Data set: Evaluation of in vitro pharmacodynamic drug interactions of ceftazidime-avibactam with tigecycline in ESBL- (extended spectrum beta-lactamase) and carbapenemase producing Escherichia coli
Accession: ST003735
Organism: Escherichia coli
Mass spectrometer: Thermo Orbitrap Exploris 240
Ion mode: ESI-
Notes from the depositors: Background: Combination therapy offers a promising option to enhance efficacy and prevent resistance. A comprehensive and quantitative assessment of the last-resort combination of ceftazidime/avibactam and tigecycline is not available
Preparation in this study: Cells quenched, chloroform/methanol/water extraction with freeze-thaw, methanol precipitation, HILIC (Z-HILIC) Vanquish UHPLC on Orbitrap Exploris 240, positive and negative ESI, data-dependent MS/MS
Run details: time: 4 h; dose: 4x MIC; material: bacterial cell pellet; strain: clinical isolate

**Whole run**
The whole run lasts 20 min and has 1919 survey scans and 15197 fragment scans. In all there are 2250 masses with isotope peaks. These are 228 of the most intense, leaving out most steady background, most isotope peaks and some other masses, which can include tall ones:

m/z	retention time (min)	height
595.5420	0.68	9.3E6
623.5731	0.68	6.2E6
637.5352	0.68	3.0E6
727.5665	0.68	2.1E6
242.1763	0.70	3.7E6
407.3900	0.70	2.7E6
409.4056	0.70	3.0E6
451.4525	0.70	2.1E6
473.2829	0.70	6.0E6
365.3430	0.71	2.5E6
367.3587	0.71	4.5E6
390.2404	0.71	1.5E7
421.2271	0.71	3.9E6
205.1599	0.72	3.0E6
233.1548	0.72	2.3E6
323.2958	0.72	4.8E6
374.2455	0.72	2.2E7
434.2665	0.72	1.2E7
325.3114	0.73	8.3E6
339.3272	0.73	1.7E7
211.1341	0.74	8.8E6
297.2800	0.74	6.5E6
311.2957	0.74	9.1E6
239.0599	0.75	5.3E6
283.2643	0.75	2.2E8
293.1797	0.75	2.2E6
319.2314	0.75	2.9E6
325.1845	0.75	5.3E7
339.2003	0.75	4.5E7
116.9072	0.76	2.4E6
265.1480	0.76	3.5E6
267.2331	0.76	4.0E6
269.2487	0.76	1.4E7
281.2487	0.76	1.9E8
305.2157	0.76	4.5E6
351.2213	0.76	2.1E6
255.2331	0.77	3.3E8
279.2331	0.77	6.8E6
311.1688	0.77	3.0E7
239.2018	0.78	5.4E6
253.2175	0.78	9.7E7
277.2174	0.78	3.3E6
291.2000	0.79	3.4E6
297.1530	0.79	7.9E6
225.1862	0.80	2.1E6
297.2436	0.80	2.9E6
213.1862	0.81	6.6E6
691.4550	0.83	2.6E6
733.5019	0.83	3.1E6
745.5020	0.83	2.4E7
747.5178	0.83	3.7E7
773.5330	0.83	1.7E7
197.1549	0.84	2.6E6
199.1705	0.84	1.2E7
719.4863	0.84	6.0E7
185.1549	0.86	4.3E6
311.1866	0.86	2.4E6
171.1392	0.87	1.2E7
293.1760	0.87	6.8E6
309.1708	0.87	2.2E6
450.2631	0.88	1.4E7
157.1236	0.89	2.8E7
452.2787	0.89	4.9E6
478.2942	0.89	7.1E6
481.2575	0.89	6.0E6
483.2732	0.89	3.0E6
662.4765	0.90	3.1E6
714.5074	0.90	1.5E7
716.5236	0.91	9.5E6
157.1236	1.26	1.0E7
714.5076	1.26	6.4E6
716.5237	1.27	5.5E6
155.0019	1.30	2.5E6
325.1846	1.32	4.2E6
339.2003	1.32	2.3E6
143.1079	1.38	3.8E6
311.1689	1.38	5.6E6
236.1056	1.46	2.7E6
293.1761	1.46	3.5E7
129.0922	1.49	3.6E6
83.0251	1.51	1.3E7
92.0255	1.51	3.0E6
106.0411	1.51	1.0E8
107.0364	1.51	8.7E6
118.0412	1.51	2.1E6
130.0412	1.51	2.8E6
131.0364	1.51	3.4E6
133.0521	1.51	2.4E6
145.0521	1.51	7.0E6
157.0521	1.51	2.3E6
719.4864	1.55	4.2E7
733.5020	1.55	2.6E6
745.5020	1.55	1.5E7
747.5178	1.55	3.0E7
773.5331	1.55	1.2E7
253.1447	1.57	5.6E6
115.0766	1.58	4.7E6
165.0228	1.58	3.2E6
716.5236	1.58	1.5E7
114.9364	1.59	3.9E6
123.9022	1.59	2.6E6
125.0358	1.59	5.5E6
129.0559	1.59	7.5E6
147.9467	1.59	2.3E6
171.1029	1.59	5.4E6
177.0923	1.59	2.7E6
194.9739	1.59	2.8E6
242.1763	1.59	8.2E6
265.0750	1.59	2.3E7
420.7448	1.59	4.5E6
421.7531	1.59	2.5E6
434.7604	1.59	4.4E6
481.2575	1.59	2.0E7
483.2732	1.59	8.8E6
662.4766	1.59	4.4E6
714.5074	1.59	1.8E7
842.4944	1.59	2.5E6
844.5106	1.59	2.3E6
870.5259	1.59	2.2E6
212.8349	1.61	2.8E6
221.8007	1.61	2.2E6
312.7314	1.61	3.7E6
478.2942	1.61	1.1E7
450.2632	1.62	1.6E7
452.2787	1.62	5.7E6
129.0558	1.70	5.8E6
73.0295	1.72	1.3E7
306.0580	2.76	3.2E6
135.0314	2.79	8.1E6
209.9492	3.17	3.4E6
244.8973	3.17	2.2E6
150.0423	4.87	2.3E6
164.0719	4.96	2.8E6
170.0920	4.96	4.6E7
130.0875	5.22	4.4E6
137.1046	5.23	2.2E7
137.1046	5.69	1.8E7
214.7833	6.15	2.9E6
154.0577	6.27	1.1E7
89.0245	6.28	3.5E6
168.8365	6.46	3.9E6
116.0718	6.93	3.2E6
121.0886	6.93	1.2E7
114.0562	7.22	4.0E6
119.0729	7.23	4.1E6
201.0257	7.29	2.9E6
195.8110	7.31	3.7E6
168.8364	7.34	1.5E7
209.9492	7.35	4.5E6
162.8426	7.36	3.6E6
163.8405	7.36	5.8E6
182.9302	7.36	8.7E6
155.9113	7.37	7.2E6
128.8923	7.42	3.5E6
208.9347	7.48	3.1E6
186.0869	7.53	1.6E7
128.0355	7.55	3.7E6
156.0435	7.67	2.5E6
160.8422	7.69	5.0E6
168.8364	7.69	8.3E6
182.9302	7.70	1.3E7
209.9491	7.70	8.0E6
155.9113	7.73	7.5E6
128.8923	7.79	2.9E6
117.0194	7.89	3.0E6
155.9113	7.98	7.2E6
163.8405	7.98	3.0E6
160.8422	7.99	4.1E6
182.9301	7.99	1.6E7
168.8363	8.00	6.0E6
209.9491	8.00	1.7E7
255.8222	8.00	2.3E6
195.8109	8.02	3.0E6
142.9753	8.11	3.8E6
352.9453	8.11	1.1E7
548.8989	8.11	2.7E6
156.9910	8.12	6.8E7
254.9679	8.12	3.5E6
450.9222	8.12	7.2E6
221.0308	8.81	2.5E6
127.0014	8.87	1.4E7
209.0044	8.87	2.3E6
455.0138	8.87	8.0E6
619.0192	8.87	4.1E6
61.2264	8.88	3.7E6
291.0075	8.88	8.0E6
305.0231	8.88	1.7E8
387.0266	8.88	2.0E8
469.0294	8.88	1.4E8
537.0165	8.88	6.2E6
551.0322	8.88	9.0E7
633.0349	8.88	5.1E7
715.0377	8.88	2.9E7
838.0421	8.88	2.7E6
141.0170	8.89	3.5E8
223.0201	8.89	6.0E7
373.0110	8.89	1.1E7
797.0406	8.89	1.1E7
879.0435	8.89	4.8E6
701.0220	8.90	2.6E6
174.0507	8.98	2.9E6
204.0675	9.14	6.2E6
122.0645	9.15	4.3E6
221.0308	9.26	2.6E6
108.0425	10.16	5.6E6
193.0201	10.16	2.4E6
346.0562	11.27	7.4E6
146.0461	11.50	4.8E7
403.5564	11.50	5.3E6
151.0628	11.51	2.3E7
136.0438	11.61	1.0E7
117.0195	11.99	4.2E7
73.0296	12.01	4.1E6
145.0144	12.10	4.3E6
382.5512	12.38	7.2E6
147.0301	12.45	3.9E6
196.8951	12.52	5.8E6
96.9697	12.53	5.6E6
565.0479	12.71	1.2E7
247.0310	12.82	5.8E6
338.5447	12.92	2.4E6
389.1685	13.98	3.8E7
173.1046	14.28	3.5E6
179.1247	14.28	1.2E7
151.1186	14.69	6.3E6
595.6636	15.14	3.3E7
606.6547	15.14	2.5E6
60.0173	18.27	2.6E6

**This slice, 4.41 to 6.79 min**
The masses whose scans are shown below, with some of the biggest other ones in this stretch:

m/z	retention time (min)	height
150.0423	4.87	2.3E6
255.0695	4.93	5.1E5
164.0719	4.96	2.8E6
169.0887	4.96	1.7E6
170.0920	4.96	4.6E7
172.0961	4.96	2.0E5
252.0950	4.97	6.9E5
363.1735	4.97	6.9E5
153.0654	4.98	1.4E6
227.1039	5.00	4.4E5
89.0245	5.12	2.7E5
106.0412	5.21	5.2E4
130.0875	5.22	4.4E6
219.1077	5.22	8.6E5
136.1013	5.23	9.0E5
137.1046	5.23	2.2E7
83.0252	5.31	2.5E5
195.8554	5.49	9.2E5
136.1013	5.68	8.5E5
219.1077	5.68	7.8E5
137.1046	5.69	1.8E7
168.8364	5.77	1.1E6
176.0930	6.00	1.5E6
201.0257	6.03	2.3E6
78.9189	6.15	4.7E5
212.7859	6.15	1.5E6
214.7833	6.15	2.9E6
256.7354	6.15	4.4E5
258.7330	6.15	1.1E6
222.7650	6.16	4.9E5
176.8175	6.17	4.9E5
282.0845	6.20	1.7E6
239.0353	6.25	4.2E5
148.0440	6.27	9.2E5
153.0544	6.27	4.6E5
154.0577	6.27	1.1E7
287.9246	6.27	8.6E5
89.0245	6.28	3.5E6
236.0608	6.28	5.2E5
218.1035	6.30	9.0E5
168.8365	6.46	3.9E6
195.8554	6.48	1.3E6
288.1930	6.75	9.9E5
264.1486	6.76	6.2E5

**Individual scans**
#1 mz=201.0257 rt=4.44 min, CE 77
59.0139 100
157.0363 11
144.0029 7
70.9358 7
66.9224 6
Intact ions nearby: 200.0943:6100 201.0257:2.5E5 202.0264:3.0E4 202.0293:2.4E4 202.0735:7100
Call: Losses from the precursor: CO2 to 157.0363.

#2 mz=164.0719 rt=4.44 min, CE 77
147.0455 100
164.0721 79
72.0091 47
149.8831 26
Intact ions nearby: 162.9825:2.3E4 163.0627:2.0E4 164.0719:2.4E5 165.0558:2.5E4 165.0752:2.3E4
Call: Likely formula C9H11NO2 ([M-H]-, ion C9H10NO2-). Estimated probability 0.80.
Structure candidates for C9H11NO2 [M-H]-, most likely first: 36% Phenylalanine, NC(Cc1ccccc1)C(=O)O; 64% not listed
Assigned peaks: 72.0091 = C2H2NO2-; 147.0455 = C9H7O2-; 164.0721 = C9H10NO2- (precursor)

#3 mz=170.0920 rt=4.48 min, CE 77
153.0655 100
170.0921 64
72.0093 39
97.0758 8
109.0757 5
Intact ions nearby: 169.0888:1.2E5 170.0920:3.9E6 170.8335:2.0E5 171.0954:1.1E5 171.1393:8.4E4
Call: Losses from the precursor: NH3 to 153.0655.

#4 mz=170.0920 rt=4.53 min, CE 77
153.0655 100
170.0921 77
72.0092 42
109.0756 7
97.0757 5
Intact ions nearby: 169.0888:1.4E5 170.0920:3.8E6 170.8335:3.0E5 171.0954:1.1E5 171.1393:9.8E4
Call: Losses from the precursor: NH3 to 153.0655.

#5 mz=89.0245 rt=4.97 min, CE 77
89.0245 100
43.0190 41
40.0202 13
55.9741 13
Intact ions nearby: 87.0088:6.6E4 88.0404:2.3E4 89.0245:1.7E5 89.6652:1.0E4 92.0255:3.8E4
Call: Composition C3H5O3-; not identified further. Estimated probability 1.00.
Assigned peaks: 43.0190 = C2H3O-; 89.0245 = C3H5O3- (precursor)

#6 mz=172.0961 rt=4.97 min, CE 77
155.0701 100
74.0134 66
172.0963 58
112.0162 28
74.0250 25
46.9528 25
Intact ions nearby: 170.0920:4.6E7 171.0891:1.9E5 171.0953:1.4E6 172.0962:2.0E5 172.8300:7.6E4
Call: Losses from the precursor: NH3 to 155.0701.

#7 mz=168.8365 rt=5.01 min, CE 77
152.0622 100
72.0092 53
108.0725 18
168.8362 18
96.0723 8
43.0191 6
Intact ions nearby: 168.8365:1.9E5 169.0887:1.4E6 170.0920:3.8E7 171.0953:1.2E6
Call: Unassigned. The spectrum may be mixed.

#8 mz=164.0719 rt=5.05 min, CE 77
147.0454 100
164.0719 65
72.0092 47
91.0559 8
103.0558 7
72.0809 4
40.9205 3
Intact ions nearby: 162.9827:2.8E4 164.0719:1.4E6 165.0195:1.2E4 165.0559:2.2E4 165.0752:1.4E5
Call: Phenylalanine, NC(Cc1ccccc1)C(=O)O; C9H11NO2, [M-H]-. No standard was run. Estimated probability 0.97. Class: Carboxylic acids and derivatives.
Structure candidates for C9H11NO2 [M-H]-, most likely first: 97% Phenylalanine, NC(Cc1ccccc1)C(=O)O; 3% not listed
Assigned peaks: 72.0092 = C2H2NO2-; 91.0559 = C7H7- from *Cc1ccccc1; 103.0558 = C8H7-; 147.0454 = C9H7O2-; 164.0719 = C9H10NO2- (precursor)

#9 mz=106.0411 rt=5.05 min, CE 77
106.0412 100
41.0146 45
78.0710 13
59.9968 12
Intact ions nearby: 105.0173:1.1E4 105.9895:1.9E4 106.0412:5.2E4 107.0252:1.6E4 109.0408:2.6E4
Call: Composition C5H4N3-; not identified further. Estimated probability 0.97.
Structure candidates for C5H5N3 [M-H]-, most likely first: 14% pyridine-2,5-diimine, N=C1C=CC(=N)N=C1; 86% not listed

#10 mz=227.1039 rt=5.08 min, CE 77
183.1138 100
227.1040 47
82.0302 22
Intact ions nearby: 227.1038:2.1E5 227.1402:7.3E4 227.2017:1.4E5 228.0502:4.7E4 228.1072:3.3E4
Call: Likely formula C10H16N2O4 ([M-H]-, ion C10H15N2O4-). Estimated probability 0.96.
Structure candidates for C10H16N2O4 [M-H]-, most likely first: 8% Pyroglutamylvaline, CC(C)C(NC(=O)C1CCC(=O)N1)C(=O)O; 4% 3-(3,6-dioxo-5-propan-2-ylpiperazin-2-yl)propanoic acid, CC(C)C1NC(=O)C(CCC(=O)O)NC1=O; 88% not listed
Assigned peaks: 82.0302 = C4H4NO-; 183.1138 = C9H15N2O2-; 227.1040 = C10H15N2O4- (precursor)

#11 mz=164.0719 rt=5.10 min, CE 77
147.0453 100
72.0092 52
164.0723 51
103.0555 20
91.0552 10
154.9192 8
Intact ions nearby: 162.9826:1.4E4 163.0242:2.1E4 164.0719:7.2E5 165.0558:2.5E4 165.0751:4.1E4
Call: Phenylalanine, NC(Cc1ccccc1)C(=O)O; C9H11NO2, [M-H]-. No standard was run. Estimated probability 0.97. Class: Carboxylic acids and derivatives.
Structure candidates for C9H11NO2 [M-H]-, most likely first: 97% Phenylalanine, NC(Cc1ccccc1)C(=O)O; 3% not listed
Assigned peaks: 72.0092 = C2H2NO2-; 91.0552 = C7H7- from *Cc1ccccc1; 103.0555 = C8H7-; 147.0453 = C9H7O2-; 164.0723 = C9H10NO2- (precursor)

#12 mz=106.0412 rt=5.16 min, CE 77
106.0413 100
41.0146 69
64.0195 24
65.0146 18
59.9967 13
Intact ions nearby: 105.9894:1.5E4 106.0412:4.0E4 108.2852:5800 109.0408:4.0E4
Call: Composition C5H4N3-; not identified further. Estimated probability 1.00.
Assigned peaks: 64.0195 = C4H2N-; 65.0146 = C3HN2-; 106.0413 = C5H4N3- (precursor)

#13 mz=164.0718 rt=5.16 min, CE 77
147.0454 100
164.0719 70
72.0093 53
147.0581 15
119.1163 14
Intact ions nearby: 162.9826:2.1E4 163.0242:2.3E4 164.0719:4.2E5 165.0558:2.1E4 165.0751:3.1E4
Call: Likely formula C9H11NO2 ([M-H]-, ion C9H10NO2-). Estimated probability 0.96.
Structure candidates for C9H11NO2 [M-H]-, most likely first: 41% Phenylalanine, NC(Cc1ccccc1)C(=O)O; 59% not listed
Assigned peaks: 72.0093 = C2H2NO2-; 147.0454 = C9H7O2-; 164.0719 = C9H10NO2- (precursor)

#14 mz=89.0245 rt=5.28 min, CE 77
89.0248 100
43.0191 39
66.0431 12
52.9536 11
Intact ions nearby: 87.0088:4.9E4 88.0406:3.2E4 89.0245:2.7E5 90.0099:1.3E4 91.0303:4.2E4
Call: Composition C3H5O3-; not identified further. Estimated probability 1.00.
Assigned peaks: 43.0191 = C2H3O-; 89.0248 = C3H5O3- (precursor)

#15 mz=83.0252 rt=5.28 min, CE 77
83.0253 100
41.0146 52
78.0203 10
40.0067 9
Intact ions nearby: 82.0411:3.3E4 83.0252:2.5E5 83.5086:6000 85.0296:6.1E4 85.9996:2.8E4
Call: Likely formula C3H4N2O ([M-H]-, ion C3H3N2O-). Estimated probability 0.96.
Structure candidates for C3H4N2O [M-H]-, most likely first: 43% N-cyanoacetamide, CC(=O)NC#N; 57% not listed

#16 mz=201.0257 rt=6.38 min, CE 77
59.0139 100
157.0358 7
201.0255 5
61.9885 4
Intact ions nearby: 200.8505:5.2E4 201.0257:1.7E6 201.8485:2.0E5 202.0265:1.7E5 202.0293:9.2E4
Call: Formula candidates: C5H13O4S2-, score 0.19.

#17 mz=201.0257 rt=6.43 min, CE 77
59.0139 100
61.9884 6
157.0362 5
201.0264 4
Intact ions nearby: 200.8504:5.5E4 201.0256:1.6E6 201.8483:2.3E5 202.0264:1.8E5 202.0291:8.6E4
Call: Formula candidates: C5H13O4S2-, score 0.15.

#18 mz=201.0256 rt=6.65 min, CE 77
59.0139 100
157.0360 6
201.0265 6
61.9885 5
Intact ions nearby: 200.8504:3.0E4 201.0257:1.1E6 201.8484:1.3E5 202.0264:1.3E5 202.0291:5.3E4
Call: Formula candidates: C5H13O4S2-, score 0.13.

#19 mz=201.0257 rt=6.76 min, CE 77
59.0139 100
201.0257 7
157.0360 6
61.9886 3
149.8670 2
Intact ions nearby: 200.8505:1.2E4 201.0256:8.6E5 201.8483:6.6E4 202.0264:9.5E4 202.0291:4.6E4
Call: Formula candidates: C5H13O4S2-, score 0.12.

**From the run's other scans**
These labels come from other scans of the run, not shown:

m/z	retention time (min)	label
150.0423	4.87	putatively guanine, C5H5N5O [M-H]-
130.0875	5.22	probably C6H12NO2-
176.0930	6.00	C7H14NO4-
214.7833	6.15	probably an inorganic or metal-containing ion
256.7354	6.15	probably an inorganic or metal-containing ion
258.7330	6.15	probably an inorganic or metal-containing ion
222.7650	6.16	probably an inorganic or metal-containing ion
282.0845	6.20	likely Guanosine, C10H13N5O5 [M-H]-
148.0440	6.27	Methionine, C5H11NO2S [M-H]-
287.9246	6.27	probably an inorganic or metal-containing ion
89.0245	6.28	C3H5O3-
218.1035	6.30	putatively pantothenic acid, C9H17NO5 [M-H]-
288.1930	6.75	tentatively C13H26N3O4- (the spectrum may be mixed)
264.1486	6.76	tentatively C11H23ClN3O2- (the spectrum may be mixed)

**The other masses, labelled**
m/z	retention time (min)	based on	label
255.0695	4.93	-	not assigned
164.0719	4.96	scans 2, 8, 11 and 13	Phenylalanine, C9H11NO2 [M-H]-
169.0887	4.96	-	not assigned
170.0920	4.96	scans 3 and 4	not assigned
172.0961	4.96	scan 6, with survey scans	probably an isotope peak of 170.0920
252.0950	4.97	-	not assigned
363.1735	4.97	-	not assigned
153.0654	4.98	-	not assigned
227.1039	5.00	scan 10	probably C10H16N2O4 [M-H]-
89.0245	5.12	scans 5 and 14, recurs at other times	C3H5O3- (perhaps background, or a peak's tail)
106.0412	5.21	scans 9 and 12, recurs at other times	C5H4N3- (perhaps background, or a peak's tail)
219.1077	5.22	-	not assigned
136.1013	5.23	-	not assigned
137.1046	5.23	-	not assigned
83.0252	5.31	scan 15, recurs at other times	probably C3H4N2O [M-H]- (perhaps background, or a peak's tail)
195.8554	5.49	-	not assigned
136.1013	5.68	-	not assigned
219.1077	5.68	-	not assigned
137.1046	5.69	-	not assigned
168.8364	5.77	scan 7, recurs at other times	not assigned (perhaps background, or a peak's tail)
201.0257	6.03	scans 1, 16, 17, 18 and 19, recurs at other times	not assigned (perhaps background, or a peak's tail)
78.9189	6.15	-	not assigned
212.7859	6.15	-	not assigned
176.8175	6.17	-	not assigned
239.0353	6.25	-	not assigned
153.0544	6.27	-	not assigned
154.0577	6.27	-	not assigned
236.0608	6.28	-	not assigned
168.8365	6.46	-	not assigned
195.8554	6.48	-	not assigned